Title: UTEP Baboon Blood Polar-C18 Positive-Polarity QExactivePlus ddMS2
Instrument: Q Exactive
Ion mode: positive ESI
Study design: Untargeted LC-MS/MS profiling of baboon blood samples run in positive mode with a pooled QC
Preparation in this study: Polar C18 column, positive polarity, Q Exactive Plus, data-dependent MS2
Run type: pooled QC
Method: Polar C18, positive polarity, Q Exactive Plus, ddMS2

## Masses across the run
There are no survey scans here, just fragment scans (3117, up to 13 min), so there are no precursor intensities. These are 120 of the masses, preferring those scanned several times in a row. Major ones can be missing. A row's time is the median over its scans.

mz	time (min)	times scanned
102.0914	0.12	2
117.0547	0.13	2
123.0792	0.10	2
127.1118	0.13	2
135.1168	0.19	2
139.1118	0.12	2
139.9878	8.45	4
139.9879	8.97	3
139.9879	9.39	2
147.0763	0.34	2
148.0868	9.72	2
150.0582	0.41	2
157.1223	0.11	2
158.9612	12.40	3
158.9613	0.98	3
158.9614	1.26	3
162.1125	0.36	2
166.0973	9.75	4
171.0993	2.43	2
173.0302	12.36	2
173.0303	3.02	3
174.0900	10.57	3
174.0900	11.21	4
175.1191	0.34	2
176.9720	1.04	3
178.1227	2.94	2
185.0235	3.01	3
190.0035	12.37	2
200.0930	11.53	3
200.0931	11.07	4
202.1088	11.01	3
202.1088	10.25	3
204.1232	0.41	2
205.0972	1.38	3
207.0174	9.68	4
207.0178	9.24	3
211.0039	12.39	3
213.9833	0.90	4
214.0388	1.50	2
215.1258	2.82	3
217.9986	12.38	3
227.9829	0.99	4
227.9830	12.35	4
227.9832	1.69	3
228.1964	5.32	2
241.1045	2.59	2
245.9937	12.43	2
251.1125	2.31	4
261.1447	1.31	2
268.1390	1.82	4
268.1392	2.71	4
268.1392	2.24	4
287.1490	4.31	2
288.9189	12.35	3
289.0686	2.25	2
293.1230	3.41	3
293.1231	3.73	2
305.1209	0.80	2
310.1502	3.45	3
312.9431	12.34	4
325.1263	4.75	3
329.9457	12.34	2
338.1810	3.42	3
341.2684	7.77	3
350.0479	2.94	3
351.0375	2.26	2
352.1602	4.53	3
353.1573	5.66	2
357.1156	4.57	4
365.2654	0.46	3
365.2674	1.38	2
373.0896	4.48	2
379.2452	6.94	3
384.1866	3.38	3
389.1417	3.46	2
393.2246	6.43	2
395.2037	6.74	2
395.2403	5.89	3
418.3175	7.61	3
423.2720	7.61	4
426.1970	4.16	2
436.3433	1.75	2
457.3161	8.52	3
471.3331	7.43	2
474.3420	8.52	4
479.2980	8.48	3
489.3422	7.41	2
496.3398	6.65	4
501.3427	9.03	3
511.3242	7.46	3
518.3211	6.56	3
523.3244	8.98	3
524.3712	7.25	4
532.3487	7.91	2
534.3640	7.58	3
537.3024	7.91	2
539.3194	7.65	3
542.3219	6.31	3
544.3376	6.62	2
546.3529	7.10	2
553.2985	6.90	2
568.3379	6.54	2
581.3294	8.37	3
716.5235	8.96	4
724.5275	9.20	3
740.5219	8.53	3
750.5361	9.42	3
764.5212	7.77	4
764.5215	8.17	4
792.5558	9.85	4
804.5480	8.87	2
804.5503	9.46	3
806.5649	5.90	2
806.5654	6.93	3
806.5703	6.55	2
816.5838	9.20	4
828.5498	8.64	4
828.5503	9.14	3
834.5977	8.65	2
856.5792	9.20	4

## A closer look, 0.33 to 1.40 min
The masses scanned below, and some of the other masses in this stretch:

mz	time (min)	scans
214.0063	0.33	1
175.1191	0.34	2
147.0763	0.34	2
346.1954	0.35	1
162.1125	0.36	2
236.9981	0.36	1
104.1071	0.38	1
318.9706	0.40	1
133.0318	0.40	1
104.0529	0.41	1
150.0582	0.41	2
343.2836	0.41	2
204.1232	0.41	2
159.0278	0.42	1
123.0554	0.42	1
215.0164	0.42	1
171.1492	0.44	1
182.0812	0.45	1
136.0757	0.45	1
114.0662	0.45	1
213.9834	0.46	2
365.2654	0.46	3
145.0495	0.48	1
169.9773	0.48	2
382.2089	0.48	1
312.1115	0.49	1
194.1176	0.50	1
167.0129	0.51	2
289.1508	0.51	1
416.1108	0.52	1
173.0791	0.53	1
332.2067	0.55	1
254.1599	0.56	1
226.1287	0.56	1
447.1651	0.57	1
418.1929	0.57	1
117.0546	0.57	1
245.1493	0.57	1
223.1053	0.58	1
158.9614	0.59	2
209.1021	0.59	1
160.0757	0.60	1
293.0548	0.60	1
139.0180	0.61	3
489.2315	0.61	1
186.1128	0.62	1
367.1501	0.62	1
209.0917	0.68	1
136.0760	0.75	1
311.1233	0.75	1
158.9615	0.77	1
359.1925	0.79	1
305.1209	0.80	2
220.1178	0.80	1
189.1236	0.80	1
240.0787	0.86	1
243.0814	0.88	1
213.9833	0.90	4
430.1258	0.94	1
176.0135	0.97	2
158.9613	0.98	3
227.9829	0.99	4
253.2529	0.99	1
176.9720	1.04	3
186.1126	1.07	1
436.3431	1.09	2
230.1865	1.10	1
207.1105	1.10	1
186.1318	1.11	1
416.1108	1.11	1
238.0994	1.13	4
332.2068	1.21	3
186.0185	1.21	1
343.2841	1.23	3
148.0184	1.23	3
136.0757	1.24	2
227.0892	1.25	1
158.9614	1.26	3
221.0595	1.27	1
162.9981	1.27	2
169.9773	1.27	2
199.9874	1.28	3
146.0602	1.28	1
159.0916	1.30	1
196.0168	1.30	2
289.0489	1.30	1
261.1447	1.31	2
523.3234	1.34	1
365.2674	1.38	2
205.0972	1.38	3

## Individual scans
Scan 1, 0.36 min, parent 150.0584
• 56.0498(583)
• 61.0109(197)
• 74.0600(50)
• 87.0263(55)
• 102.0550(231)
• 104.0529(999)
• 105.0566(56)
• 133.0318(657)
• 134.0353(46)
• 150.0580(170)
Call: Methionine, C5H11NO2S, [M+H]+, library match (level 2). SMILES CSCCC(N)C(=O)O. Compound class: Organic acids and derivatives / Carboxylic acids and derivatives.
Annotated peaks: m/z 150.0580 precursor; m/z 133.0318 C5H9O2S+ (NH3 lost); m/z 104.0529 C4H10NS+ (CH2O2 lost); m/z 102.0550 C4H8NO2+ (CH4S lost); m/z 87.0263 C4H7S+ (CH5NO2 lost); m/z 74.0600 C3H8NO+ (C2H4OS lost); m/z 61.0109 C2H5S+ (C3H7NO2 lost); m/z 56.0498 C3H6N+ (C2H6O2S lost)

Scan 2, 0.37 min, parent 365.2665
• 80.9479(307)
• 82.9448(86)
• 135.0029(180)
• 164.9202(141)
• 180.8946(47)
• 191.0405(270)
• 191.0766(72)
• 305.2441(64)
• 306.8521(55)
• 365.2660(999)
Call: Ion formula probably C20H38NaO4+. Another ion of the same compound would help confirm this.

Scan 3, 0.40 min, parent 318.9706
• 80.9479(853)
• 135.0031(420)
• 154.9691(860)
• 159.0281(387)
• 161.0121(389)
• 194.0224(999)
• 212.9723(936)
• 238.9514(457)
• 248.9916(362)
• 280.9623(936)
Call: Unassigned.

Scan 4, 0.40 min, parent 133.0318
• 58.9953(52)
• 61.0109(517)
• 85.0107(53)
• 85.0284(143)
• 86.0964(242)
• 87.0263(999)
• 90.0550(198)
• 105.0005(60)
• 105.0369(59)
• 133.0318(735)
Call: Appears at about the same time as scan 1, and together they fit one molecule, C5H11NO2S, as [M+H]+ there and [M+H-NH3]+ here. Going by this scan only: Neutral losses: CH2O2 to 87.0263, CH4S to 85.0284. Small ions: 85.0284 C4H5O2+.

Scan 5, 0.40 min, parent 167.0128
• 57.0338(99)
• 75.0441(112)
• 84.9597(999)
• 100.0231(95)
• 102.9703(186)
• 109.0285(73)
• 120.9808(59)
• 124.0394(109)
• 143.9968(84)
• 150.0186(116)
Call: Likely inorganic or metal-containing ion. A better scan would help confirm this. (p = 0.78)

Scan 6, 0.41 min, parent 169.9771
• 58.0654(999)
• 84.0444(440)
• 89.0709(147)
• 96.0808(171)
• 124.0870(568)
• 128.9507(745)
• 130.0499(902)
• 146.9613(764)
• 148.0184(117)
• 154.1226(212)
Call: Not annotated.

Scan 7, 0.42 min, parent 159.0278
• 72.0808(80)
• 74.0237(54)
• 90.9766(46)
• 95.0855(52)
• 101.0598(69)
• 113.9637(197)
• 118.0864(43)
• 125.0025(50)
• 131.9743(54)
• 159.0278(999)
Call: Composition C5H4N4NaO+; not identified further. Another ion of the same compound would help confirm this.

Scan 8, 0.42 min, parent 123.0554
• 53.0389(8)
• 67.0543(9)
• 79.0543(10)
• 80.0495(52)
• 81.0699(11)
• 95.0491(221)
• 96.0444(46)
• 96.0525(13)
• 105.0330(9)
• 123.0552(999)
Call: Composition C6H7N2O+; not identified further.

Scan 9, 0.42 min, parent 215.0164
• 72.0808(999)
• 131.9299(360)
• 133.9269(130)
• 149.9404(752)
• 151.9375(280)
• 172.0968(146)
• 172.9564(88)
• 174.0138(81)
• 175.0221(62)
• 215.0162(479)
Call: Ion formula probably C6H8NaO7+. This spectrum alone may not be enough to confirm it. Much of the strong signal is not assigned to this ion.

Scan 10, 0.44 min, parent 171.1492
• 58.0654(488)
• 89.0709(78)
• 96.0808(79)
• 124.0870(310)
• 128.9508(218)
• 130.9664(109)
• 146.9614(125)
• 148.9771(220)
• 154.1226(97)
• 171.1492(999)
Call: Ion C9H19N2O+, likely [M+H]+ of C9H18N2O; structure open.

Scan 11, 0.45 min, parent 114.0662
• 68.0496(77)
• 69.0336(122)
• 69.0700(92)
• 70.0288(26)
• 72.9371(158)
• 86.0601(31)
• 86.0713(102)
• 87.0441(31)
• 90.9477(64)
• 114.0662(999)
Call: Ion C4H8N3O+, likely [M+H]+ of C4H7N3O; structure open.

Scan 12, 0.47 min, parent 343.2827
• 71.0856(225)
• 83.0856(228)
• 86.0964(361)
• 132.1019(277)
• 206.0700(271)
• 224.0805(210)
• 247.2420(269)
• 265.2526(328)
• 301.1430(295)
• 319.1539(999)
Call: Small ions: 132.1019 C6H14NO2+, 86.0964 C5H12N+, 83.0856 C6H11+, 71.0856 C5H11+.

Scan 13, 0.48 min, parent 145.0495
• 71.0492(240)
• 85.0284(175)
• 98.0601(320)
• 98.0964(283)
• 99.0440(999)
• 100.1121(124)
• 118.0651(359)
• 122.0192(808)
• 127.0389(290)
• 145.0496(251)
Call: Composition C6H9O4+; not identified further.

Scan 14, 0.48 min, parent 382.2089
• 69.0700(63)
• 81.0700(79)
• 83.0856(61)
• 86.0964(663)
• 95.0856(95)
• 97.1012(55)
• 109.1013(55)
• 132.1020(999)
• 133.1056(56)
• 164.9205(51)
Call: Small ions: 132.1020 C6H14NO2+, 109.1013 C8H13+, 97.1012 C7H13+, 95.0856 C7H11+, 86.0964 C5H12N+, 83.0856 C6H11+, 81.0700 C6H9+, 69.0700 C5H9+.

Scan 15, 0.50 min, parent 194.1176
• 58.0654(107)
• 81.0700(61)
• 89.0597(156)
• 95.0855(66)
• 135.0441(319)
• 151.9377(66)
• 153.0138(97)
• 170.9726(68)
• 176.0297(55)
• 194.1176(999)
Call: Ion C11H16NO2+, likely [M+H]+ of C11H15NO2; structure open. (p = 0.77).
Annotated peaks: m/z 194.1176 precursor; m/z 135.0441 C8H7O2+ (C3H9N lost); m/z 95.0855 C7H11+ (C4H5NO2 lost); m/z 81.0700 C6H9+; m/z 58.0654 C3H8N+

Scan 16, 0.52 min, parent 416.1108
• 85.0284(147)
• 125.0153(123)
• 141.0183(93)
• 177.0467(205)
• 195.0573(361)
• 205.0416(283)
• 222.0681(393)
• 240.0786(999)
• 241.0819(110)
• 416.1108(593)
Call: Ion C18H23ClNO8+, likely [M+H]+ of C18H22ClNO8; structure open. (p = 0.75).
Candidates for C18H22ClNO8 [M+H]+, with the chance of each: NC1(c2ccccc2Cl)CCCC(OC2OC(C(=O)O)C(O)C(O)C2O)C1=O (in silico), p=13%; other, p=87%
Annotated peaks: m/z 416.1108 precursor; m/z 240.0786 C12H15ClNO2+; m/z 222.0681 C12H13ClNO+; m/z 205.0416 C12H10ClO+; m/z 195.0573 C11H12ClO+; m/z 177.0467 C11H10Cl+; m/z 141.0183 C6H5O4+; m/z 125.0153 C7H6Cl+; m/z 85.0284 C4H5O2+

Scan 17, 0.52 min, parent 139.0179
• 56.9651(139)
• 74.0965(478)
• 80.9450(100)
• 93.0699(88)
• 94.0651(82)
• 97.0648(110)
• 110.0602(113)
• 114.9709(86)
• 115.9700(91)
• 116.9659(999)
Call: No annotation.

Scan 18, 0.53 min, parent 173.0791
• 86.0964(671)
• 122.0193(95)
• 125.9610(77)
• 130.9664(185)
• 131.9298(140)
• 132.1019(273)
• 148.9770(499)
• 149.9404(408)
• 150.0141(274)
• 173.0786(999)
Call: No confident match or formula.

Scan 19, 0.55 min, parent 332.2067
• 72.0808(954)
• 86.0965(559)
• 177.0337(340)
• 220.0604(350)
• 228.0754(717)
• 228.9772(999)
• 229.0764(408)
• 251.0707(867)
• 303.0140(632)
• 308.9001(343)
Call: Ion formula probably C16H30NO6+. This spectrum alone may not be enough to confirm it. Much of the strong signal is not assigned to this ion.

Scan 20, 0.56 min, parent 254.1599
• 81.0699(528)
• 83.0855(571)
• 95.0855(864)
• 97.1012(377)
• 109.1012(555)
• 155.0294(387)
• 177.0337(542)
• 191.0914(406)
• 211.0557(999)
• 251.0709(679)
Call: Ion formula probably C10H24NO6+. This spectrum alone may not be enough to confirm it. (p = 0.67).
Annotated peaks: m/z 191.0914 C8H15O5+; m/z 109.1012 C8H13+; m/z 97.1012 C7H13+; m/z 95.0855 C7H11+; m/z 83.0855 C6H11+; m/z 81.0699 C6H9+

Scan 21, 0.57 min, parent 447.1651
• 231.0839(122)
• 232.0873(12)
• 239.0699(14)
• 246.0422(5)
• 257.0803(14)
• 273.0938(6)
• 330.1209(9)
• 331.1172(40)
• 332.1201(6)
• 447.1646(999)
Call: Unassigned.

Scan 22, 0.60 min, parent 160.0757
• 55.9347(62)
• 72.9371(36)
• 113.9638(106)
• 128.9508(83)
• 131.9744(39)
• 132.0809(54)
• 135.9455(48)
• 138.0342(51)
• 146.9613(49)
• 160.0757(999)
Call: Ion formula probably C10H10NO+.

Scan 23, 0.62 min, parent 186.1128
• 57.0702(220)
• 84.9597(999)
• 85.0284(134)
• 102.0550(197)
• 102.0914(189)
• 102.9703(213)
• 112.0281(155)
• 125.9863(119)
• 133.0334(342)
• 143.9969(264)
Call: Ion formula probably C9H16NO3+. A better scan would help confirm this. Much of the strong signal is not assigned to this ion.

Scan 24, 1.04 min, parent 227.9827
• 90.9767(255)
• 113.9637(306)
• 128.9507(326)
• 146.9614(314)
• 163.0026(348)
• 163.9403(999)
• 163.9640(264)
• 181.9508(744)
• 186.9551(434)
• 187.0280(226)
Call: Likely inorganic or metal-containing ion. A better scan would help confirm this. (p = 0.78)

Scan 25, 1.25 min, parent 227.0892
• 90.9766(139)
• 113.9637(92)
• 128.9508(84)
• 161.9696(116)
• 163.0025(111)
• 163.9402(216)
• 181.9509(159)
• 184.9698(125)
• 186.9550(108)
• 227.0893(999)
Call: Unknown.

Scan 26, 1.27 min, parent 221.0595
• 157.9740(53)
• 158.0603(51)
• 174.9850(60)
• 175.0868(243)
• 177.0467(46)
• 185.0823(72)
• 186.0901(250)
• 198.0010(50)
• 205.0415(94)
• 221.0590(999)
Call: Ion formula probably C10H10ClN4+. This spectrum alone may not be enough to confirm it.

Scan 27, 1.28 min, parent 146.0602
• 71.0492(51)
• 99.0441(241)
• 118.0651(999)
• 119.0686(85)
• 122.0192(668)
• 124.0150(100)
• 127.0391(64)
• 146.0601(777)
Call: Composition C9H8NO+; not identified further. A better scan would help confirm this.

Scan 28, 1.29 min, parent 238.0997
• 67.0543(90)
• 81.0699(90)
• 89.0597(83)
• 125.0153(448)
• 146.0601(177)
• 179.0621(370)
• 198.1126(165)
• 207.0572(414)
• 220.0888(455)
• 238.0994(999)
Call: Likely Ketamine, CNC1(c2ccccc2Cl)CCCCC1=O (C13H16ClNO, [M+H]+). (p = 0.80). Likely class: Benzene and substituted derivatives.
Candidates for C13H16ClNO [M+H]+, with the chance of each: Ketamine, CNC1(c2ccccc2Cl)CCCCC1=O, p=80%; 1-(2-Chloro-N-methylbenzimidoyl)cyclopentanol, CN=C(c1ccccc1Cl)C1(O)CCCC1, p=5%; 1-(2-chlorophenyl)-2-methyliminocyclohexan-1-ol, CN=C1CCCCC1(O)c1ccccc1Cl, p=4%; other, p=11%
Annotated peaks: m/z 238.0994 precursor; m/z 220.0888 C13H15ClN+ (H2O lost); m/z 207.0572 C12H12ClO+ (CH5N lost); m/z 179.0621 C11H12Cl+ (C2H5NO lost); m/z 146.0601 C9H8NO+ (C4H9Cl lost); m/z 125.0153 C7H6Cl+ chlorobenzyl; m/z 81.0699 C6H9+; m/z 67.0543 C5H7+

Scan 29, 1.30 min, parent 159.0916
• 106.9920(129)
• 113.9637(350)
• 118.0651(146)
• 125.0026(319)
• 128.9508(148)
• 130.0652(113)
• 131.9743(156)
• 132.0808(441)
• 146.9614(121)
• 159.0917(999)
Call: Composition C10H11N2+; not identified further.

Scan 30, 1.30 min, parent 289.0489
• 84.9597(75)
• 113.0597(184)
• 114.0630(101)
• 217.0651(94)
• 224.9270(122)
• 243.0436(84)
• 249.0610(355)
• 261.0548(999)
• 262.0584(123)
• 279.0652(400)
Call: Neutral losses: CO to 261.0548. Small ions: 113.0597 C6H9O2+.

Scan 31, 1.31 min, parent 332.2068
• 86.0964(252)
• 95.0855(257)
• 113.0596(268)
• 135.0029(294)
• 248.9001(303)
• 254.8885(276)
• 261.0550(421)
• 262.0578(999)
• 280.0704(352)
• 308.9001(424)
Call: Small ions: 113.0596 C6H9O2+, 95.0855 C7H11+, 86.0964 C5H12N+.

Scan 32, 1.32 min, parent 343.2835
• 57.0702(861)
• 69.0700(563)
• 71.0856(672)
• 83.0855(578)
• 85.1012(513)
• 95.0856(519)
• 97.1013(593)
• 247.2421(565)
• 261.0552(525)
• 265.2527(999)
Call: [M+H]+ of C20H38O4; a weak lead is 9-acetyloxyoctadecanoic acid, CCCCCCCCCC(CCCCCCCC(=O)O)OC(C)=O or something close to it. (p = 0.52). Likely class: Fatty Acyls.
Candidates for C20H38O4 [M+H]+, with the chance of each: 9-acetyloxyoctadecanoic acid, CCCCCCCCCC(CCCCCCCC(=O)O)OC(C)=O, p=5%; 12-acetyloxyoctadecanoic acid, CCCCCCC(CCCCCCCCCCC(=O)O)OC(C)=O, p=5%; 8-acetyloxyoctadecanoic acid, CCCCCCCCCCC(CCCCCCC(=O)O)OC(C)=O, p=5%; 10-acetyloxyoctadecanoic acid, CCCCCCCCC(CCCCCCCCC(=O)O)OC(C)=O, p=3%; other, p=82%
Annotated peaks: m/z 265.2527 C18H33O+ (C2H6O3 lost); m/z 247.2421 C18H31+; m/z 97.1013 C7H13+; m/z 95.0856 C7H11+; m/z 85.1012 C6H13+; m/z 83.0855 C6H11+; m/z 71.0856 C5H11+; m/z 69.0700 C5H9+; m/z 57.0702 C4H9+

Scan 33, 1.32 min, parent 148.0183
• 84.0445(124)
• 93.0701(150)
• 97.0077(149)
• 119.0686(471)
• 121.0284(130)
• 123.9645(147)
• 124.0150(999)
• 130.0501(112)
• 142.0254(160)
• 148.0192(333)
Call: Ion formula probably C11H2N+. May be an in-source fragment.

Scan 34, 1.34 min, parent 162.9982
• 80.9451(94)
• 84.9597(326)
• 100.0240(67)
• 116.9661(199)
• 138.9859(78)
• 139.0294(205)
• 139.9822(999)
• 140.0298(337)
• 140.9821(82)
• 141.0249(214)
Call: Likely inorganic or metal-containing ion. (p = 0.80)

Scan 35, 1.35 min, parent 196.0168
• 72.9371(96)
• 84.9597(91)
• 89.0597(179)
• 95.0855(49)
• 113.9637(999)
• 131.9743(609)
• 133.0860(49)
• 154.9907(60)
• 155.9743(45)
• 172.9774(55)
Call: Probably not a sample metabolite as such: iron adduct ion, FeC6H10N3O+. (p = 0.73)

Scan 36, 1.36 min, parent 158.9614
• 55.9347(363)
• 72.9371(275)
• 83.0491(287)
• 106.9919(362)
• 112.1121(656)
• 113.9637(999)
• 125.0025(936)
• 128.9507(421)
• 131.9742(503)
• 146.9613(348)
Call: Likely salt cluster ion. (p = 0.80)

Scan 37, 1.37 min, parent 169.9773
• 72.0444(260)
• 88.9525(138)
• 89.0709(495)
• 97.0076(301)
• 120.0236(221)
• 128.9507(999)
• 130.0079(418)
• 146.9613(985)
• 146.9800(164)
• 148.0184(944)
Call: Likely inorganic or metal-containing ion. (p = 0.80)

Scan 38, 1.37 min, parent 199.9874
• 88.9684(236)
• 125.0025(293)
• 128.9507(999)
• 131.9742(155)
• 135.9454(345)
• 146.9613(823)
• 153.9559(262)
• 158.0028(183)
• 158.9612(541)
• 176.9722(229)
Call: Likely inorganic or metal-containing ion. (p = 0.80)

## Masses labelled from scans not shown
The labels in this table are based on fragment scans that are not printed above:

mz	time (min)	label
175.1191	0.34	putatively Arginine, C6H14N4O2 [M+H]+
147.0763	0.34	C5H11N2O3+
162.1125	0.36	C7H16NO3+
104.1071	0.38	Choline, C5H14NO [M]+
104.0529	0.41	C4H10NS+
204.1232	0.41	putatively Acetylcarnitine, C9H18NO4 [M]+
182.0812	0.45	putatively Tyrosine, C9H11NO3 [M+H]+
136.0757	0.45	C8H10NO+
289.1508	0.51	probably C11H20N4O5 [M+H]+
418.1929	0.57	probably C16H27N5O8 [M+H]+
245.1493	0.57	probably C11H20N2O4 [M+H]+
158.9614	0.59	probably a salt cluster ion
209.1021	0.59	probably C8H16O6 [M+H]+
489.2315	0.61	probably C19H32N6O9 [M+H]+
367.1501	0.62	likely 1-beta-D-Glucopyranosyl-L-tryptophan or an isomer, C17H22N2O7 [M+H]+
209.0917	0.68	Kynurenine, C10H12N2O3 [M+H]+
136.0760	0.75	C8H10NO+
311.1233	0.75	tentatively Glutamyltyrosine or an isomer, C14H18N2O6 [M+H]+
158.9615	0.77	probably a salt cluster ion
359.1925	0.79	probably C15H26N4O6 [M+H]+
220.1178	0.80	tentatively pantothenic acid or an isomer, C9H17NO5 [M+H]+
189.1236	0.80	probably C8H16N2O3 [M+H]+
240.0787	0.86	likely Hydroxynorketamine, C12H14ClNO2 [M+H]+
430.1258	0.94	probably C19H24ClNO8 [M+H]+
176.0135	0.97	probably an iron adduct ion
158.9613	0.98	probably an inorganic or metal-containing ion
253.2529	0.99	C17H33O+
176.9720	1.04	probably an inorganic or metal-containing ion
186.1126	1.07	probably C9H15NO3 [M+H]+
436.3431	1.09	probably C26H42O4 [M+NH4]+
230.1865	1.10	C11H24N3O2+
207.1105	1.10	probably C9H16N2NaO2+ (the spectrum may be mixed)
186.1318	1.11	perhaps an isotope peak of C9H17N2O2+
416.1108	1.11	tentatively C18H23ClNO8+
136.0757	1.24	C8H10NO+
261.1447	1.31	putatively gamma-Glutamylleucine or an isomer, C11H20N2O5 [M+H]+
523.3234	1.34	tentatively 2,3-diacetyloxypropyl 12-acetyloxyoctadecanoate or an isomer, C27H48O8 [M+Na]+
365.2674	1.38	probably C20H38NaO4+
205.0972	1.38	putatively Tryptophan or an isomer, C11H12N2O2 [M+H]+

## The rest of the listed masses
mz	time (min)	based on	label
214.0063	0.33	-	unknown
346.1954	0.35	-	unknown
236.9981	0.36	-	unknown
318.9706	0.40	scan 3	unknown
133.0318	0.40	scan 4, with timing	probably [M+H-NH3]+ of the molecule that gives 150.0582 (putatively Methionine)
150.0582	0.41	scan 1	putatively Methionine, C5H11NO2S [M+H]+
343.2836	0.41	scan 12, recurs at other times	unknown (perhaps background, or a peak's tail)
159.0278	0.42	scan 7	probably C5H4N4NaO+
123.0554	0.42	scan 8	probably C6H7N2O+
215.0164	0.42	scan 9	tentatively C6H8NaO7+ (the spectrum may be mixed)
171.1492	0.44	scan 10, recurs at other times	probably C9H18N2O [M+H]+ (perhaps background, or a peak's tail)
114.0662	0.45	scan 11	probably C4H7N3O [M+H]+
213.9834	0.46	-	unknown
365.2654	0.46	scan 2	tentatively C20H38NaO4+
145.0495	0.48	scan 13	probably C6H9O4+
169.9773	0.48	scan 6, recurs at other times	unknown (perhaps background, or a peak's tail)
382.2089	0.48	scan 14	unknown
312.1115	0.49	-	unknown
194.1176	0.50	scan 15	probably C11H15NO2 [M+H]+
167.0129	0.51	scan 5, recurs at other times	probably an inorganic or metal-containing ion (perhaps background, or a peak's tail)
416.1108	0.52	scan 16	probably C18H22ClNO8 [M+H]+
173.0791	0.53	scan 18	unknown
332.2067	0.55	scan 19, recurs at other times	tentatively C16H30NO6+ (the spectrum may be mixed) (perhaps background, or a peak's tail)
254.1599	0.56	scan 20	tentatively C10H24NO6+
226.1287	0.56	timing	probably [M+NH4]+ of the molecule that gives 209.1021 (C8H16O6)
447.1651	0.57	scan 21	unknown
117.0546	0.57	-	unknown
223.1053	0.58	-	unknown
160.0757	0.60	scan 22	tentatively C10H10NO+
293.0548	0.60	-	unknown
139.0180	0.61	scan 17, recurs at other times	unknown (perhaps background, or a peak's tail)
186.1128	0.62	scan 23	tentatively C9H16NO3+ (the spectrum may be mixed)
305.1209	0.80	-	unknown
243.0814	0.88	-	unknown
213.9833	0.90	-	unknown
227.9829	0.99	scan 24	probably an inorganic or metal-containing ion
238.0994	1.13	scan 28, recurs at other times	likely Ketamine, C13H16ClNO [M+H]+ (perhaps background, or a peak's tail)
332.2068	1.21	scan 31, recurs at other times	unknown (perhaps background, or a peak's tail)
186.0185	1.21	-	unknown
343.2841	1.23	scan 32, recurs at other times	tentatively 9-acetyloxyoctadecanoic acid or an isomer, C20H38O4 [M+H]+ (perhaps background, or a peak's tail)
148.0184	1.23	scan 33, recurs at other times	tentatively C11H2N+ (perhaps background, or a peak's tail)
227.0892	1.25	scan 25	unknown
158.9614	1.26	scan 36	probably a salt cluster ion
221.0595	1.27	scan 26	tentatively C10H10ClN4+
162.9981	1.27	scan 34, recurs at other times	probably an inorganic or metal-containing ion (perhaps background, or a peak's tail)
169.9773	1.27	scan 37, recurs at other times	probably an inorganic or metal-containing ion (perhaps background, or a peak's tail)
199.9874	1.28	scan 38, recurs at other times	probably an inorganic or metal-containing ion (perhaps background, or a peak's tail)
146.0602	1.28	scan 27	probably C9H8NO+
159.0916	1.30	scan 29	probably C10H11N2+
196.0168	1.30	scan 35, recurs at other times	probably an iron adduct ion (perhaps background, or a peak's tail)
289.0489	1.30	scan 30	unknown

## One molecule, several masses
- At 0.41 min, 2 masses probably come from one molecule, putatively Methionine (C5H11NO2S): 150.0582 [M+H]+ and 133.0318 [M+H-NH3]+.
- At 0.59 min, 2 masses probably come from one molecule, C8H16O6: 209.1021 [M+H]+ and 226.1287 [M+NH4]+.